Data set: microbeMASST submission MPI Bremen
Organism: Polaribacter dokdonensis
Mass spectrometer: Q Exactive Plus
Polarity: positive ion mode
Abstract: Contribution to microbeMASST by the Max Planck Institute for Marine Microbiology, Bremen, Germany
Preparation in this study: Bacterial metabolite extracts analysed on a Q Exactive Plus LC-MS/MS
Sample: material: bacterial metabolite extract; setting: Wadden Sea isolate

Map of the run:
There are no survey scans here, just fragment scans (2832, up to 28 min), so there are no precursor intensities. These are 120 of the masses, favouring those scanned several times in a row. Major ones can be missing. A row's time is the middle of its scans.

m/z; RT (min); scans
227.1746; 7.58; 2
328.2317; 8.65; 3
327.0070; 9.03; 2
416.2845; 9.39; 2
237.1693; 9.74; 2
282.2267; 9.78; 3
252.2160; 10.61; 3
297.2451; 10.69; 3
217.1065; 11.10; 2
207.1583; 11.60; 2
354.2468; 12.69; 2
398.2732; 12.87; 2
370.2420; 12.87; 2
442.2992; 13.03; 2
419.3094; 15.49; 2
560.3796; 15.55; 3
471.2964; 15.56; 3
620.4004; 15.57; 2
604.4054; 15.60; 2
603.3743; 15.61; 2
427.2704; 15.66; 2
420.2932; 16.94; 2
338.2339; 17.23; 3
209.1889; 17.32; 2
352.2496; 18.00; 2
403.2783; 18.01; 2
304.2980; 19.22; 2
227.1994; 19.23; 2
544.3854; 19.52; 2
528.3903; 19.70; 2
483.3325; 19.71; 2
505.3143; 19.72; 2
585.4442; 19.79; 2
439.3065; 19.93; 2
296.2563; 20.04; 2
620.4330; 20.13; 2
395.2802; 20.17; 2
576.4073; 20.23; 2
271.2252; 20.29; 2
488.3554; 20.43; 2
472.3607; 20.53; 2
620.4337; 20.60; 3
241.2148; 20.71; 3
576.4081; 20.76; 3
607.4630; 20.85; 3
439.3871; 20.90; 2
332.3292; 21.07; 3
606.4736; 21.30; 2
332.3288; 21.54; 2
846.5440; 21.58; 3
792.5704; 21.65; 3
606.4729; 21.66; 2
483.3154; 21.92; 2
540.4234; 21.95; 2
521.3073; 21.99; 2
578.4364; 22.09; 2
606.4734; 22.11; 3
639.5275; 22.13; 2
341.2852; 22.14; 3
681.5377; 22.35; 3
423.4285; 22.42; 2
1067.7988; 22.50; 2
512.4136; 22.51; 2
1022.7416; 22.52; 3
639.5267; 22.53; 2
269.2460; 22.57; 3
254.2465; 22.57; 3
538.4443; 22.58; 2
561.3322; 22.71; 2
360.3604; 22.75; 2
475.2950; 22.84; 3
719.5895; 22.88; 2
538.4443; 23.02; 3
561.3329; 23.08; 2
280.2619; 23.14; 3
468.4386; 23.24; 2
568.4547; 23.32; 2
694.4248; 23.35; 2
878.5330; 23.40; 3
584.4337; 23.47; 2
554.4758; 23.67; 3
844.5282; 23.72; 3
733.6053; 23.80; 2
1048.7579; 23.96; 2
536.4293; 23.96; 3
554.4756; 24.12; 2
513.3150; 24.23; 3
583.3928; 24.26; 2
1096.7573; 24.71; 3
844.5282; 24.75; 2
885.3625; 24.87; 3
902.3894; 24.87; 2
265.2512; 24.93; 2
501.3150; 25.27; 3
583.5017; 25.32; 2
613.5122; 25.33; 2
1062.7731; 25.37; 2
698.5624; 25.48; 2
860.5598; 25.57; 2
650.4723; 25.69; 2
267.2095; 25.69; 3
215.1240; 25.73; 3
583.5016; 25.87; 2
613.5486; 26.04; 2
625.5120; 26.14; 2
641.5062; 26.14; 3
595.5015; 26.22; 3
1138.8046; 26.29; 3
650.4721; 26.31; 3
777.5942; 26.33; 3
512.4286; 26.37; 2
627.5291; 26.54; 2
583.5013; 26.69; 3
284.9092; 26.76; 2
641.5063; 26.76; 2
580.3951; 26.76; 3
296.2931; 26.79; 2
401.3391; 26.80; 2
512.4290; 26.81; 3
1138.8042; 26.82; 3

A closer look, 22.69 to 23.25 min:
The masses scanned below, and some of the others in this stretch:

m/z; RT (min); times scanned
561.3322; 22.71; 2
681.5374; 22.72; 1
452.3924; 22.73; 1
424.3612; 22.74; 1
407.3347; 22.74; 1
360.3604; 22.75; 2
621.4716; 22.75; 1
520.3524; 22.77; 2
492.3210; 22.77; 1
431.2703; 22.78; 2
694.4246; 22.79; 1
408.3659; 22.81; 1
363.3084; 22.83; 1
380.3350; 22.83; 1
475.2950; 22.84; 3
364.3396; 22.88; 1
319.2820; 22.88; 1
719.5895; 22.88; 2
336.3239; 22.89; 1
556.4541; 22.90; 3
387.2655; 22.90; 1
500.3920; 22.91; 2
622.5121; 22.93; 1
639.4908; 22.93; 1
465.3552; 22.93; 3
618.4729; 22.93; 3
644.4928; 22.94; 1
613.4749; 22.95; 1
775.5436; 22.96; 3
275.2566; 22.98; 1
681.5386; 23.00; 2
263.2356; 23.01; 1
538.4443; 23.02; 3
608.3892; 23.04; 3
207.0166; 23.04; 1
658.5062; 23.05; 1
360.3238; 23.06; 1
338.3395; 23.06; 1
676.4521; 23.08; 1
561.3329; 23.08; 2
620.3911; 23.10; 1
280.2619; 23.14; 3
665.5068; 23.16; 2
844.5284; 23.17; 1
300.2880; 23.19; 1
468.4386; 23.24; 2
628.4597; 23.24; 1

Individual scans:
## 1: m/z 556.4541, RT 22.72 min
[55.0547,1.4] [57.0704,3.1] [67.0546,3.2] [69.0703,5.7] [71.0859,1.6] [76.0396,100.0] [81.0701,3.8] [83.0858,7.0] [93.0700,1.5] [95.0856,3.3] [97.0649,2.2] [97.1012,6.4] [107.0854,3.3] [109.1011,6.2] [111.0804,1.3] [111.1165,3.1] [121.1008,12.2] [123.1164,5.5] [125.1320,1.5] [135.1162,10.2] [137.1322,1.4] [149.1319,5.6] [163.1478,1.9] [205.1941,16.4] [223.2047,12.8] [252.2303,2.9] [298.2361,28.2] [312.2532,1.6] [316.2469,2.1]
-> Composition C32H62NO6+; not identified further. Likely class: Carboxylic acids and derivatives.
Peak formulas, by exact mass: 69.0703 C5H9+; 76.0396 C2H6NO2+; 83.0858 C6H11+; 97.1012 C7H13+; 109.1011 C8H13+; 121.1008 C9H13+; 123.1164 C9H15+; 135.1162 C10H15+; 149.1319 C11H17+; 205.1941 C15H25+; 223.2047 C15H27O+

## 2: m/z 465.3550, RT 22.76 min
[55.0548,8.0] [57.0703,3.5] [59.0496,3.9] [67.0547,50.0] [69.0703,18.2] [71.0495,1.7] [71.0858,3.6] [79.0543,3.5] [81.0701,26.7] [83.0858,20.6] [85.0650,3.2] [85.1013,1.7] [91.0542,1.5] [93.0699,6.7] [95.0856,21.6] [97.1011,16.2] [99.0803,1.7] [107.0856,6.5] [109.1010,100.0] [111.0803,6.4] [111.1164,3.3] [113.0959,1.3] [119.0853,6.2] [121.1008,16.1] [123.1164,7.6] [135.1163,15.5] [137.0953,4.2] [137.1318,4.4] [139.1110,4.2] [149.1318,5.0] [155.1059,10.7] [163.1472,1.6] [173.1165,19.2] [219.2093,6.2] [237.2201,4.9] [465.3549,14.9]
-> Formula only (level 4): ion C28H49O5+; adduct uncertain.
Peak formulas, by exact mass: 55.0548 C4H7+; 67.0547 C5H7+; 69.0703 C5H9+; 81.0701 C6H9+; 83.0858 C6H11+; 93.0699 C7H9+; 95.0856 C7H11+; 97.1011 C7H13+; 107.0856 C8H11+; 109.1010 C8H13+; 111.0803 C7H11O+; 119.0853 C9H11+; 121.1008 C9H13+; 123.1164 C9H15+; 135.1163 C10H15+; 137.0953 C9H13O+; 137.1318 C10H17+; 139.1110 C9H15O+; 149.1318 C11H17+; 155.1059 C9H15O2+; 173.1165 C9H17O3+; 237.2201 C16H29O+; 465.3549 precursor

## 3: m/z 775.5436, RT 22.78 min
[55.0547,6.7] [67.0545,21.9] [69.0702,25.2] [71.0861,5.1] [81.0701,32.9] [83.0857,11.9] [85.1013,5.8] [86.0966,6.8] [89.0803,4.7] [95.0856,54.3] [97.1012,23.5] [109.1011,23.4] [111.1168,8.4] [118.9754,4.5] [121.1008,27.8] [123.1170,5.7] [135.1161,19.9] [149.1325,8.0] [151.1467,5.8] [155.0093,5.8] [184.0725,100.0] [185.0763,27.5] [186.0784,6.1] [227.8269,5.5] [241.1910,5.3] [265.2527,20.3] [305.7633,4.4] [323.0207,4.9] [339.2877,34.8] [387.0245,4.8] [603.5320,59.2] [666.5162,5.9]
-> Fragments with one fitting formula: 149.1325 C11H17+, 135.1161 C10H15+, 123.1170 C9H15+, 121.1008 C9H13+, 111.1168 C8H15+, 109.1011 C8H13+, 97.1012 C7H13+, 95.0856 C7H11+, 86.0966 C5H12N+, 85.1013 C6H13+, 83.0857 C6H11+, 81.0701 C6H9+, 71.0861 C5H11+, 69.0702 C5H9+, 67.0545 C5H7+, 55.0547 C4H7+. No confident formula. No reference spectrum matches.

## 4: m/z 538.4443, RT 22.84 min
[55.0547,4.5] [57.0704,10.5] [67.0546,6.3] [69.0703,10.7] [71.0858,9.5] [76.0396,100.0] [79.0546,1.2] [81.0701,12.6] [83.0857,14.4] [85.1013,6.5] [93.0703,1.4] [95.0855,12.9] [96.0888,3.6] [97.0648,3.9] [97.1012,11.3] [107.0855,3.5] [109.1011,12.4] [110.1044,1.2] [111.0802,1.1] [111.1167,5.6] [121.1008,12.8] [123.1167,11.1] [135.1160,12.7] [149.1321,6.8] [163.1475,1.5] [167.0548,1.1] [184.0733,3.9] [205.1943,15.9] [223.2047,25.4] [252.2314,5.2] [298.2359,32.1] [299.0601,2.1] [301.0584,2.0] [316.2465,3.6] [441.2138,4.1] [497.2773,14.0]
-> Tentatively CCCCCC=CCCCCCCCC(=O)OC(CCCCCCC)CCCCCCC(=O)NCC(=O)O or a related isomer (C32H59NO5, [M+H]+).
Peak formulas, by exact mass: 55.0547 C4H7+; 57.0704 C4H9+; 67.0546 C5H7+; 69.0703 C5H9+; 71.0858 C5H11+; 76.0396 C2H6NO2+; 81.0701 C6H9+; 83.0857 C6H11+; 85.1013 C6H13+; 95.0855 C7H11+; 97.1012 C7H13+; 109.1011 C8H13+; 111.1167 C8H15+; 121.1008 C9H13+; 123.1167 C9H15+; 135.1160 C10H15+; 149.1321 C11H17+; 205.1943 C15H25+; 223.2047 C15H27O+; 252.2314 C16H30NO+

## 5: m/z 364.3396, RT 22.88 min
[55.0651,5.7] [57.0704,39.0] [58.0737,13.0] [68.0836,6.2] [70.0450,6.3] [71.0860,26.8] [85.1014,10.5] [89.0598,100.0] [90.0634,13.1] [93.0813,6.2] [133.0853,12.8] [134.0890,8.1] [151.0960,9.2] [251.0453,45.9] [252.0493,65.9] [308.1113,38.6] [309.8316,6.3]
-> Ion formula probably C20H46NO4+.
Ranked candidates for C20H42O4 [M+NH4]+: 2-[2-(2-tetradecoxyethoxy)ethoxy]ethanol, CCCCCCCCCCCCCCOCCOCCOCCO: 0.47; something else: 0.53
Peak formulas, by exact mass: 57.0704 C4H9+; 71.0860 C5H11+; 85.1014 C6H13+; 151.0960 C6H15O4+

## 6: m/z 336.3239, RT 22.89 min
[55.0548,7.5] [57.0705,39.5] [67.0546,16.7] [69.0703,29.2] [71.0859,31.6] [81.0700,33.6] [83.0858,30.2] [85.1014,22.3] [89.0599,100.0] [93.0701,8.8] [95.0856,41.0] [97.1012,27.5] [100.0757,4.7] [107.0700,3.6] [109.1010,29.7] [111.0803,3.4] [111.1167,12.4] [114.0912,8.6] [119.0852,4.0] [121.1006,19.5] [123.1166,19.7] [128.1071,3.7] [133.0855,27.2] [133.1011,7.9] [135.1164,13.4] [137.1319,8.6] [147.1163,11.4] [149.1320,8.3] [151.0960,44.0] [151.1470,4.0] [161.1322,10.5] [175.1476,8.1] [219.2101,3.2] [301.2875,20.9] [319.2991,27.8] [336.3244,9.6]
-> Ion formula probably C22H42NO+. Possibly formed in the source.
Peak formulas, by exact mass: 55.0548 C4H7+; 57.0705 C4H9+; 67.0546 C5H7+; 69.0703 C5H9+; 71.0859 C5H11+; 81.0700 C6H9+; 83.0858 C6H11+; 85.1014 C6H13+; 93.0701 C7H9+; 95.0856 C7H11+; 97.1012 C7H13+; 100.0757 C5H10NO+; 109.1010 C8H13+; 111.1167 C8H15+; 114.0912 C6H12NO+; 119.0852 C9H11+; 121.1006 C9H13+; 123.1166 C9H15+; 133.1011 C10H13+; 135.1164 C10H15+; 137.1319 C10H17+ (loss of C12H25NO); 147.1163 C11H15+; 149.1320 C11H17+ (loss of C11H25NO); 161.1322 C12H17+; 175.1476 C13H19+; 301.2875 C22H37+ (loss of H2O + NH3); 319.2991 C22H39O+ (loss of NH3); 336.3244 precursor

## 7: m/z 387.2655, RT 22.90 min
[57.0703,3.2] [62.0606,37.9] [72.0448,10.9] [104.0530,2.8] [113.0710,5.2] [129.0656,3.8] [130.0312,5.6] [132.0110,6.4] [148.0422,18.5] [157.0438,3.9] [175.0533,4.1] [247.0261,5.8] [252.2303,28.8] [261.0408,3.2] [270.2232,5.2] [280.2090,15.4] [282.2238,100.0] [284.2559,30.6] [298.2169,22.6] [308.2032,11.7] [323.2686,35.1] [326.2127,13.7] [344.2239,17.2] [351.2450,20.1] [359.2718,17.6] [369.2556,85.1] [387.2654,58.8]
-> Neutral losses: H2O to 369.2556, CO to 359.2718, 2 H2O to 351.2450. Ranked ion formulas (unconfirmed): C20H39N2O3S+, score 0.86. If right, neutral C20H38N2O3S, [M+H]+. Assuming C20H39N2O3S+: assigned product ions: 369.2556 C20H37N2O2S+, 359.2718 C19H39N2O2S+, 351.2450 C20H35N2OS+, 344.2239 C18H34NO3S+, 323.2686 C19H35N2O2+, 308.2032 C18H30NOS+, 282.2238 C17H32NS+, 280.2090 C17H30NS+, 148.0422 C5H10NO2S+, 132.0110 C4H6NO2S+, 130.0312 C5H8NOS+, 113.0710 C5H9N2O+, 72.0448 C3H6NO+, 62.0606 C2H8NO+. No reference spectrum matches.

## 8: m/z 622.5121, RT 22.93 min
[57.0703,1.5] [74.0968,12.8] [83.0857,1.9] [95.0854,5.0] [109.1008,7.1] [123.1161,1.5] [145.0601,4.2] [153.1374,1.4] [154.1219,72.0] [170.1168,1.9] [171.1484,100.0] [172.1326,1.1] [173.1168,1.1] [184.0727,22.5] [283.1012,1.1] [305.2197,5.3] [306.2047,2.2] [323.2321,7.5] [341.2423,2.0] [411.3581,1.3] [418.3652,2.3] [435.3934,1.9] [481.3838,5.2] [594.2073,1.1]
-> Likely formula C36H67N3O5 ([M+H]+, ion C36H68N3O5+). This ion alone may not settle the call.
Peak formulas, by exact mass: 74.0968 C4H12N+; 95.0854 C7H11+; 109.1008 C8H13+; 145.0601 C5H9N2O3+; 154.1219 C9H16NO+; 171.1484 C9H19N2O+; 323.2321 C18H31N2O3+

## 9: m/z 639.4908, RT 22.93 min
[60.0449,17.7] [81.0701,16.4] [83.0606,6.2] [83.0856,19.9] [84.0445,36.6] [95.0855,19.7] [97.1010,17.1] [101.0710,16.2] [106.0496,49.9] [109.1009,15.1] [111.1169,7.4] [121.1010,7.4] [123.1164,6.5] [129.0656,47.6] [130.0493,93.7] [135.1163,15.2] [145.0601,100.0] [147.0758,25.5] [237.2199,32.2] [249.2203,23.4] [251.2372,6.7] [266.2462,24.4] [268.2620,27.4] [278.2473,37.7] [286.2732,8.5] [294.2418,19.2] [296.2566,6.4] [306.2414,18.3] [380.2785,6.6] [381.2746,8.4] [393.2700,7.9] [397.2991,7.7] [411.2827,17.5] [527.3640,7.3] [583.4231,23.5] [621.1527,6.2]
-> Likely formula C36H66N2O7 ([M+H]+, ion C36H67N2O7+). Likely class: Carboxylic acids and derivatives. This scan alone may not settle the call.
Ranked candidates for C36H66N2O7 [M+H]+: CC(C)CCCCCCCC=CCCC(=O)OC(CCCCCCCCCCC(C)C)CC(=O)NCC(=O)NC(CO)C(=O)O: 0.17; CCCCCC=CCCCCCCCC(=O)OC(CCCCCCCC)CCCCCCC(=O)NCC(=O)NC(CO)C(=O)O: 0.11; something else: 0.72
Peak formulas, by exact mass: 60.0449 C2H6NO+; 81.0701 C6H9+; 83.0606 C4H7N2+; 83.0856 C6H11+; 84.0445 C4H6NO+; 95.0855 C7H11+; 97.1010 C7H13+; 101.0710 C4H9N2O+; 106.0496 C3H8NO3+; 109.1009 C8H13+; 111.1169 C8H15+; 121.1010 C9H13+; 123.1164 C9H15+; 129.0656 C5H9N2O2+; 130.0493 C5H8NO3+; 135.1163 C10H15+; 145.0601 C5H9N2O3+; 147.0758 C5H11N2O3+; 249.2203 C17H29O+; 251.2372 C17H31O+; 278.2473 C18H32NO+; 286.2732 C17H36NO2+; 294.2418 C18H32NO2+; 306.2414 C19H32NO2+; 380.2785 C22H38NO4+; 381.2746 C21H37N2O4+

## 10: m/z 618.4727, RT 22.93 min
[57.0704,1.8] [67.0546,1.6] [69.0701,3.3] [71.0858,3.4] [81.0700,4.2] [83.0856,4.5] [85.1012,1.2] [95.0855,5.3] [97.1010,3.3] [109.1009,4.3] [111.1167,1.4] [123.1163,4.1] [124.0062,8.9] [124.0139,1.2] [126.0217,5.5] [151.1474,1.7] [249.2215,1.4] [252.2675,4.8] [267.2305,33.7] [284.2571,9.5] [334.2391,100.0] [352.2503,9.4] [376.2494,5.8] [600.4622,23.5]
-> Composition C34H68NO6S+; not identified further.

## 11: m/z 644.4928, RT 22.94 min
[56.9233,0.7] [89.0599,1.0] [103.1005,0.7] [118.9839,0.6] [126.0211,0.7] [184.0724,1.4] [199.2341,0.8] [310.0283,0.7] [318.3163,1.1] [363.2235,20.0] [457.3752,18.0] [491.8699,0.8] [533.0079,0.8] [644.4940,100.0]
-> Appears at about the same time as scan 8, and together they fit one molecule, C36H67N3O5, as [M+H]+ there and [M+Na]+ here. So this ion is probably C36H67N3NaO5+.

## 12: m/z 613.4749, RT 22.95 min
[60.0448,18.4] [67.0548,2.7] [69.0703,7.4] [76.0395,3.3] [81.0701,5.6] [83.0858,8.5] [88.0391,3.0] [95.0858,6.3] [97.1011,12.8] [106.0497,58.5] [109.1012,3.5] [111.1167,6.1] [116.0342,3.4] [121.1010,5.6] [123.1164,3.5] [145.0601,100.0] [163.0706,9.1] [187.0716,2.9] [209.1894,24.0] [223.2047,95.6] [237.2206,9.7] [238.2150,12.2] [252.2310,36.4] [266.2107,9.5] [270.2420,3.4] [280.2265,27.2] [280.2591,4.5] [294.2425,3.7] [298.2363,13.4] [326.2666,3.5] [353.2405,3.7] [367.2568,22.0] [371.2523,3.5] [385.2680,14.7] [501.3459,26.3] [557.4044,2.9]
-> Likely formula C34H64N2O7 ([M+H]+, ion C34H65N2O7+).
Ranked candidates for C34H64N2O7 [M+H]+: CCCCCCCCCCCCCC(=O)OC(CCCCCCC)CCCCCCC(=O)NCC(=O)NC(CO)C(=O)O: 0.07; CCCCCCCCCCCCC(=O)OC(CCCCCCCC)CCCCCCC(=O)NCC(=O)NC(CO)C(=O)O: 0.03; CC(C)CCCCCCCCCCC(=O)OC(CCCCCCCCCC(C)C)CC(=O)NCC(=O)NC(CO)C(=O)O (in silico): 0.03; something else: 0.87
Peak formulas, by exact mass: 60.0448 C2H6NO+; 69.0703 C5H9+; 81.0701 C6H9+; 83.0858 C6H11+; 95.0858 C7H11+; 97.1011 C7H13+; 106.0497 C3H8NO3+; 111.1167 C8H15+; 121.1010 C9H13+; 145.0601 C5H9N2O3+; 163.0706 C5H11N2O4+; 209.1894 C14H25O+; 223.2047 C15H27O+; 237.2206 C16H29O+; 252.2310 C16H30NO+; 266.2107 C16H28NO2+; 280.2265 C17H30NO2+; 298.2363 C17H32NO3+; 385.2680 C20H37N2O5+

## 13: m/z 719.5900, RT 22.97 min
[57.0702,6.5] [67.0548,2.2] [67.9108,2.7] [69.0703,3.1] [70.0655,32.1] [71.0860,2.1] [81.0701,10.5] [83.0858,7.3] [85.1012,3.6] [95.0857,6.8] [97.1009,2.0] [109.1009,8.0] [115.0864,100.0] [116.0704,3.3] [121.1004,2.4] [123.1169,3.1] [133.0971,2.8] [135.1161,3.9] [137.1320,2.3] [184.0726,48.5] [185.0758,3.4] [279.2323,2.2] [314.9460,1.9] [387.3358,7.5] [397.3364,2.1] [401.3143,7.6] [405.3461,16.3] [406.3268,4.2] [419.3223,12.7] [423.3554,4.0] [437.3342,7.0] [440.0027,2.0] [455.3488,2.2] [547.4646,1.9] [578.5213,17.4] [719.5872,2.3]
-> Fragments with one fitting formula: 115.0864 C5H11N2O+, 109.1009 C8H13+, 95.0857 C7H11+, 83.0858 C6H11+, 81.0701 C6H9+, 70.0655 C4H8N+, 57.0702 C4H9+. Commonly read as 70.0655 (proline immonium), though other structures fit. No confident formula. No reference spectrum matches.

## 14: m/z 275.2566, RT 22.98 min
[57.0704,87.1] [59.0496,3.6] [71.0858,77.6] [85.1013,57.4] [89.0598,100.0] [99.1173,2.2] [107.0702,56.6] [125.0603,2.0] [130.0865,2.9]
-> Likely 2-(2-dodecoxyethoxy)ethanol, CCCCCCCCCCCCOCCOCCO or a close isomer (C16H34O3, [M+H]+). Likely class: Organooxygen compounds.
Peak formulas, by exact mass: 57.0704 C4H9+; 71.0858 C5H11+; 85.1013 C6H13+ (loss of C10H22O3); 107.0702 C4H11O3+ (loss of C12H24)

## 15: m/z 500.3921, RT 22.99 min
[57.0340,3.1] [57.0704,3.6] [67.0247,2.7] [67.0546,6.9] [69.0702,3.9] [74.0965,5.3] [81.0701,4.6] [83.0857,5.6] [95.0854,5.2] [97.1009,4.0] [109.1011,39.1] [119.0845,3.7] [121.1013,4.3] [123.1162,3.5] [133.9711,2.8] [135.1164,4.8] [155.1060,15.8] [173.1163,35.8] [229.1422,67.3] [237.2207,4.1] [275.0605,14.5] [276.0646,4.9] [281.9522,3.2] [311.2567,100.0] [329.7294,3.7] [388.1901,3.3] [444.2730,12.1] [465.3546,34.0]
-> Likely formula C28H50O6 ([M+NH4]+, ion C28H54NO6+).
Peak formulas, by exact mass: 67.0546 C5H7+; 81.0701 C6H9+; 83.0857 C6H11+; 95.0854 C7H11+; 97.1009 C7H13+; 109.1011 C8H13+; 121.1013 C9H13+; 135.1164 C10H15+; 155.1060 C9H15O2+; 173.1163 C9H17O3+; 229.1422 C12H21O4+; 237.2207 C16H29O+; 311.2567 C19H35O3+ (loss of C9H19NO3)

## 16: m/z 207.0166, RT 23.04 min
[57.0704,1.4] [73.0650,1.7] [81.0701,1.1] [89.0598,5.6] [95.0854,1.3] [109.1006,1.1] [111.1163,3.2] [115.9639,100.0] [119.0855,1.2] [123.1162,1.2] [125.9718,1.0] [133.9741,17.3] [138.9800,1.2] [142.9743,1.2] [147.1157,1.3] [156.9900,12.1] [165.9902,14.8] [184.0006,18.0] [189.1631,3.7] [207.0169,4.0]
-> Likely inorganic or metal-containing ion.

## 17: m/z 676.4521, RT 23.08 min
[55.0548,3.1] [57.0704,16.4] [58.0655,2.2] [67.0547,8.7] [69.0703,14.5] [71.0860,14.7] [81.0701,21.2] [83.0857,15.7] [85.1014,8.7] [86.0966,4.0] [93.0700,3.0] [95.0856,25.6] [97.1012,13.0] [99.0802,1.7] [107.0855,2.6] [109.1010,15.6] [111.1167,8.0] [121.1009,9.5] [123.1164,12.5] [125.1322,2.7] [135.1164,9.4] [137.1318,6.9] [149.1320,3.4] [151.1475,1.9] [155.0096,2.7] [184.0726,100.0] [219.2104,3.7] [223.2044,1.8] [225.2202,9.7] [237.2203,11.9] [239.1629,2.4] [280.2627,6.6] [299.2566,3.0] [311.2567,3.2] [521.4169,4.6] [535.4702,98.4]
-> Ion formula probably C35H67NO9P+. This ion alone may not settle the call.
Peak formulas, by exact mass: 57.0704 C4H9+; 67.0547 C5H7+; 69.0703 C5H9+; 71.0860 C5H11+; 81.0701 C6H9+; 83.0857 C6H11+; 85.1014 C6H13+; 95.0856 C7H11+; 97.1012 C7H13+; 109.1010 C8H13+; 111.1167 C8H15+; 121.1009 C9H13+; 123.1164 C9H15+; 135.1164 C10H15+; 137.1318 C10H17+; 184.0726 C5H15NO4P+; 225.2202 C15H29O+; 237.2203 C16H29O+; 280.2627 C18H34NO+; 535.4702 C34H63O4+ (loss of CH4NO5P)

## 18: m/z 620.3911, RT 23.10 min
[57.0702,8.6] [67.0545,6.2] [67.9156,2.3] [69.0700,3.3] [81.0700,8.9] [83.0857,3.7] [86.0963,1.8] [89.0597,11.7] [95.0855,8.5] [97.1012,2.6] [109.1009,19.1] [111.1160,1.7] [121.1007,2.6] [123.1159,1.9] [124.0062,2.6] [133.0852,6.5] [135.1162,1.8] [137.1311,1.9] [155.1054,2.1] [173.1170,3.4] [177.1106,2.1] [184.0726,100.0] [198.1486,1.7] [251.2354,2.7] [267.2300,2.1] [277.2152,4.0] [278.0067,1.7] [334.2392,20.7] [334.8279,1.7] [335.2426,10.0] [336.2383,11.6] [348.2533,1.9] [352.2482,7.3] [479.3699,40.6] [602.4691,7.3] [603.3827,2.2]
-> Ion formula probably C31H59NO9P+.
Peak formulas, by exact mass: 57.0702 C4H9+; 67.0545 C5H7+; 81.0700 C6H9+; 95.0855 C7H11+; 109.1009 C8H13+; 184.0726 C5H15NO4P+; 277.2152 C18H29O2+; 336.2383 C16H34NO6+; 352.2482 C20H34NO4+

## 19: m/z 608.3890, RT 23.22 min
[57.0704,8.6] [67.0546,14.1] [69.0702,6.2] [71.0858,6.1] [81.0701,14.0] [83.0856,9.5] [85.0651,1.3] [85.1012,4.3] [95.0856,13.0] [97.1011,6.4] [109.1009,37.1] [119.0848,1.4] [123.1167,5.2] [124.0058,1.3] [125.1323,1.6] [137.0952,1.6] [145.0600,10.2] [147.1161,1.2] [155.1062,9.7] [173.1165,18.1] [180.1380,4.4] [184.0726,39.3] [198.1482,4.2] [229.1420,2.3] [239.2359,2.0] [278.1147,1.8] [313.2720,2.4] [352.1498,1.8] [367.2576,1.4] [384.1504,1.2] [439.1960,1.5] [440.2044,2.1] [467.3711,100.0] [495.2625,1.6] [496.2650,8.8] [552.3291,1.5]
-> Composition C30H59NO9P+; not identified further.
Peak formulas, by exact mass: 57.0704 C4H9+; 67.0546 C5H7+; 69.0702 C5H9+; 71.0858 C5H11+; 81.0701 C6H9+; 83.0856 C6H11+; 85.1012 C6H13+; 95.0856 C7H11+; 97.1011 C7H13+; 109.1009 C8H13+; 123.1167 C9H15+; 155.1062 C9H15O2+; 173.1165 C9H17O3+; 180.1380 C11H18NO+; 184.0726 C5H15NO4P+; 198.1482 C11H20NO2+; 467.3711 C28H51O5+ (loss of C2H8NO4P); 496.2650 C22H43NO9P+ (loss of C8H16)

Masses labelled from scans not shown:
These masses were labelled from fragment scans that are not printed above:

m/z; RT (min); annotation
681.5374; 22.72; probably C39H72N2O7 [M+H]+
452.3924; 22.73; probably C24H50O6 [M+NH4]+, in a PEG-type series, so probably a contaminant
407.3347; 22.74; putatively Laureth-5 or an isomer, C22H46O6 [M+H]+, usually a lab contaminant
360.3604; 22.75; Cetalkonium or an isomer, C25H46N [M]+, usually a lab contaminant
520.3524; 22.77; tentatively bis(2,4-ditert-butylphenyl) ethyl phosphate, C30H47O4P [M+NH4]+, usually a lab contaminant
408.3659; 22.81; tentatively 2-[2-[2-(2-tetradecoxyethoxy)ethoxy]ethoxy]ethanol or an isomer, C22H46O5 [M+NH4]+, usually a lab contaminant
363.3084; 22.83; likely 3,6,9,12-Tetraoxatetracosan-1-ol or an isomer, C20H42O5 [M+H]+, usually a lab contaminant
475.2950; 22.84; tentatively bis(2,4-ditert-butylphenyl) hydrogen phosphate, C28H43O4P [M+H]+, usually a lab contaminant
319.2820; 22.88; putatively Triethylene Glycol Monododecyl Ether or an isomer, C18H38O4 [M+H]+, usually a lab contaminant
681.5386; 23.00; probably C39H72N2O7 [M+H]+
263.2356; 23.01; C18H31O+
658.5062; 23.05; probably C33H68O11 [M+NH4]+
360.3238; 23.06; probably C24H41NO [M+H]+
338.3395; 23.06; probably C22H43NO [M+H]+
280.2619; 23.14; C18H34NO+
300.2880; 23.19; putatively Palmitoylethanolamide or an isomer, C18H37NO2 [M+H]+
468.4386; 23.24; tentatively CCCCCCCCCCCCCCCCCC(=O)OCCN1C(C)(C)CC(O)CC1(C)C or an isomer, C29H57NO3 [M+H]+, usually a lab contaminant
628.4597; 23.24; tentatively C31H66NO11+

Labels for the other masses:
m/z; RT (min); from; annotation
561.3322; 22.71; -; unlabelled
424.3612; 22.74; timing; probably [M+NH4]+ of the molecule that gives 407.3347 (putatively Laureth-5 or an isomer), usually a lab contaminant
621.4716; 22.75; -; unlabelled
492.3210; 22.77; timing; probably [M+NH4]+ of the molecule that gives 475.2950 (C28H43O4P), usually a lab contaminant
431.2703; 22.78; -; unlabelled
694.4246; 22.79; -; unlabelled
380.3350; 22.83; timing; probably [M+NH4]+ of the molecule that gives 363.3084 (likely 3,6,9,12-Tetraoxatetracosan-1-ol or an isomer), usually a lab contaminant
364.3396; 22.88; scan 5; tentatively C20H46NO4+, in a PEG-type series, so probably a contaminant
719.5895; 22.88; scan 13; unlabelled
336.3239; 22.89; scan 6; tentatively C22H42NO+
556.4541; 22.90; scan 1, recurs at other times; C32H62NO6+ (perhaps background, or a peak's tail)
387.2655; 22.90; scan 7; unlabelled
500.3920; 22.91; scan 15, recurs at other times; probably C28H50O6 [M+NH4]+ (perhaps background, or a peak's tail)
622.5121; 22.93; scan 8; probably C36H67N3O5 [M+H]+
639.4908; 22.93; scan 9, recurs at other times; probably C36H66N2O7 [M+H]+ (perhaps background, or a peak's tail)
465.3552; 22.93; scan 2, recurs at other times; C28H49O5+ (perhaps background, or a peak's tail)
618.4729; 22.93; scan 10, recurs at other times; probably C34H68NO6S+ (perhaps background, or a peak's tail)
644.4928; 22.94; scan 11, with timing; probably [M+Na]+ of the molecule that gives 622.5121 (C36H67N3O5)
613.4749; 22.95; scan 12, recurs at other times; probably C34H64N2O7 [M+H]+ (perhaps background, or a peak's tail)
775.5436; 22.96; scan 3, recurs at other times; unlabelled (perhaps background, or a peak's tail)
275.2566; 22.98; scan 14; likely 2-(2-dodecoxyethoxy)ethanol or an isomer, C16H34O3 [M+H]+, usually a lab contaminant
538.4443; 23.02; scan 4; tentatively CCCCCC=CCCCCCCCC(=O)OC(CCCCCCC)CCCCCCC(=O)NCC(=O)O or an isomer, C32H59NO5 [M+H]+
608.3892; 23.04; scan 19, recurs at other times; C30H59NO9P+ (perhaps background, or a peak's tail)
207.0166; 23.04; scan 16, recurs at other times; probably an inorganic or metal-containing ion (perhaps background, or a peak's tail)
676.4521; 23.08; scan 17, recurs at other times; tentatively C35H67NO9P+ (perhaps background, or a peak's tail)
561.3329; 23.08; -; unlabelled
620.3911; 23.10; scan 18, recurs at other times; tentatively C31H59NO9P+ (perhaps background, or a peak's tail)
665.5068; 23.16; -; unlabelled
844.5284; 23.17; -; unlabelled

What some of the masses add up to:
- At 22.74 min, 2 masses probably come from one molecule, putatively Laureth-5 or an isomer (C22H46O6), usually a lab contaminant: 407.3347 [M+H]+ and 424.3612 [M+NH4]+.
- At 22.83 min, 2 masses probably come from one molecule, likely 3,6,9,12-Tetraoxatetracosan-1-ol or an isomer (C20H42O5), usually a lab contaminant: 363.3084 [M+H]+ and 380.3350 [M+NH4]+.
- At 22.84 min, 2 masses probably come from one molecule, tentatively bis(2,4-ditert-butylphenyl) hydrogen phosphate (C28H43O4P), usually a lab contaminant: 475.2950 [M+H]+ and 492.3210 [M+NH4]+.
- At 22.93 min, 2 masses probably come from one molecule, C36H67N3O5: 622.5121 [M+H]+ and 644.4928 [M+Na]+.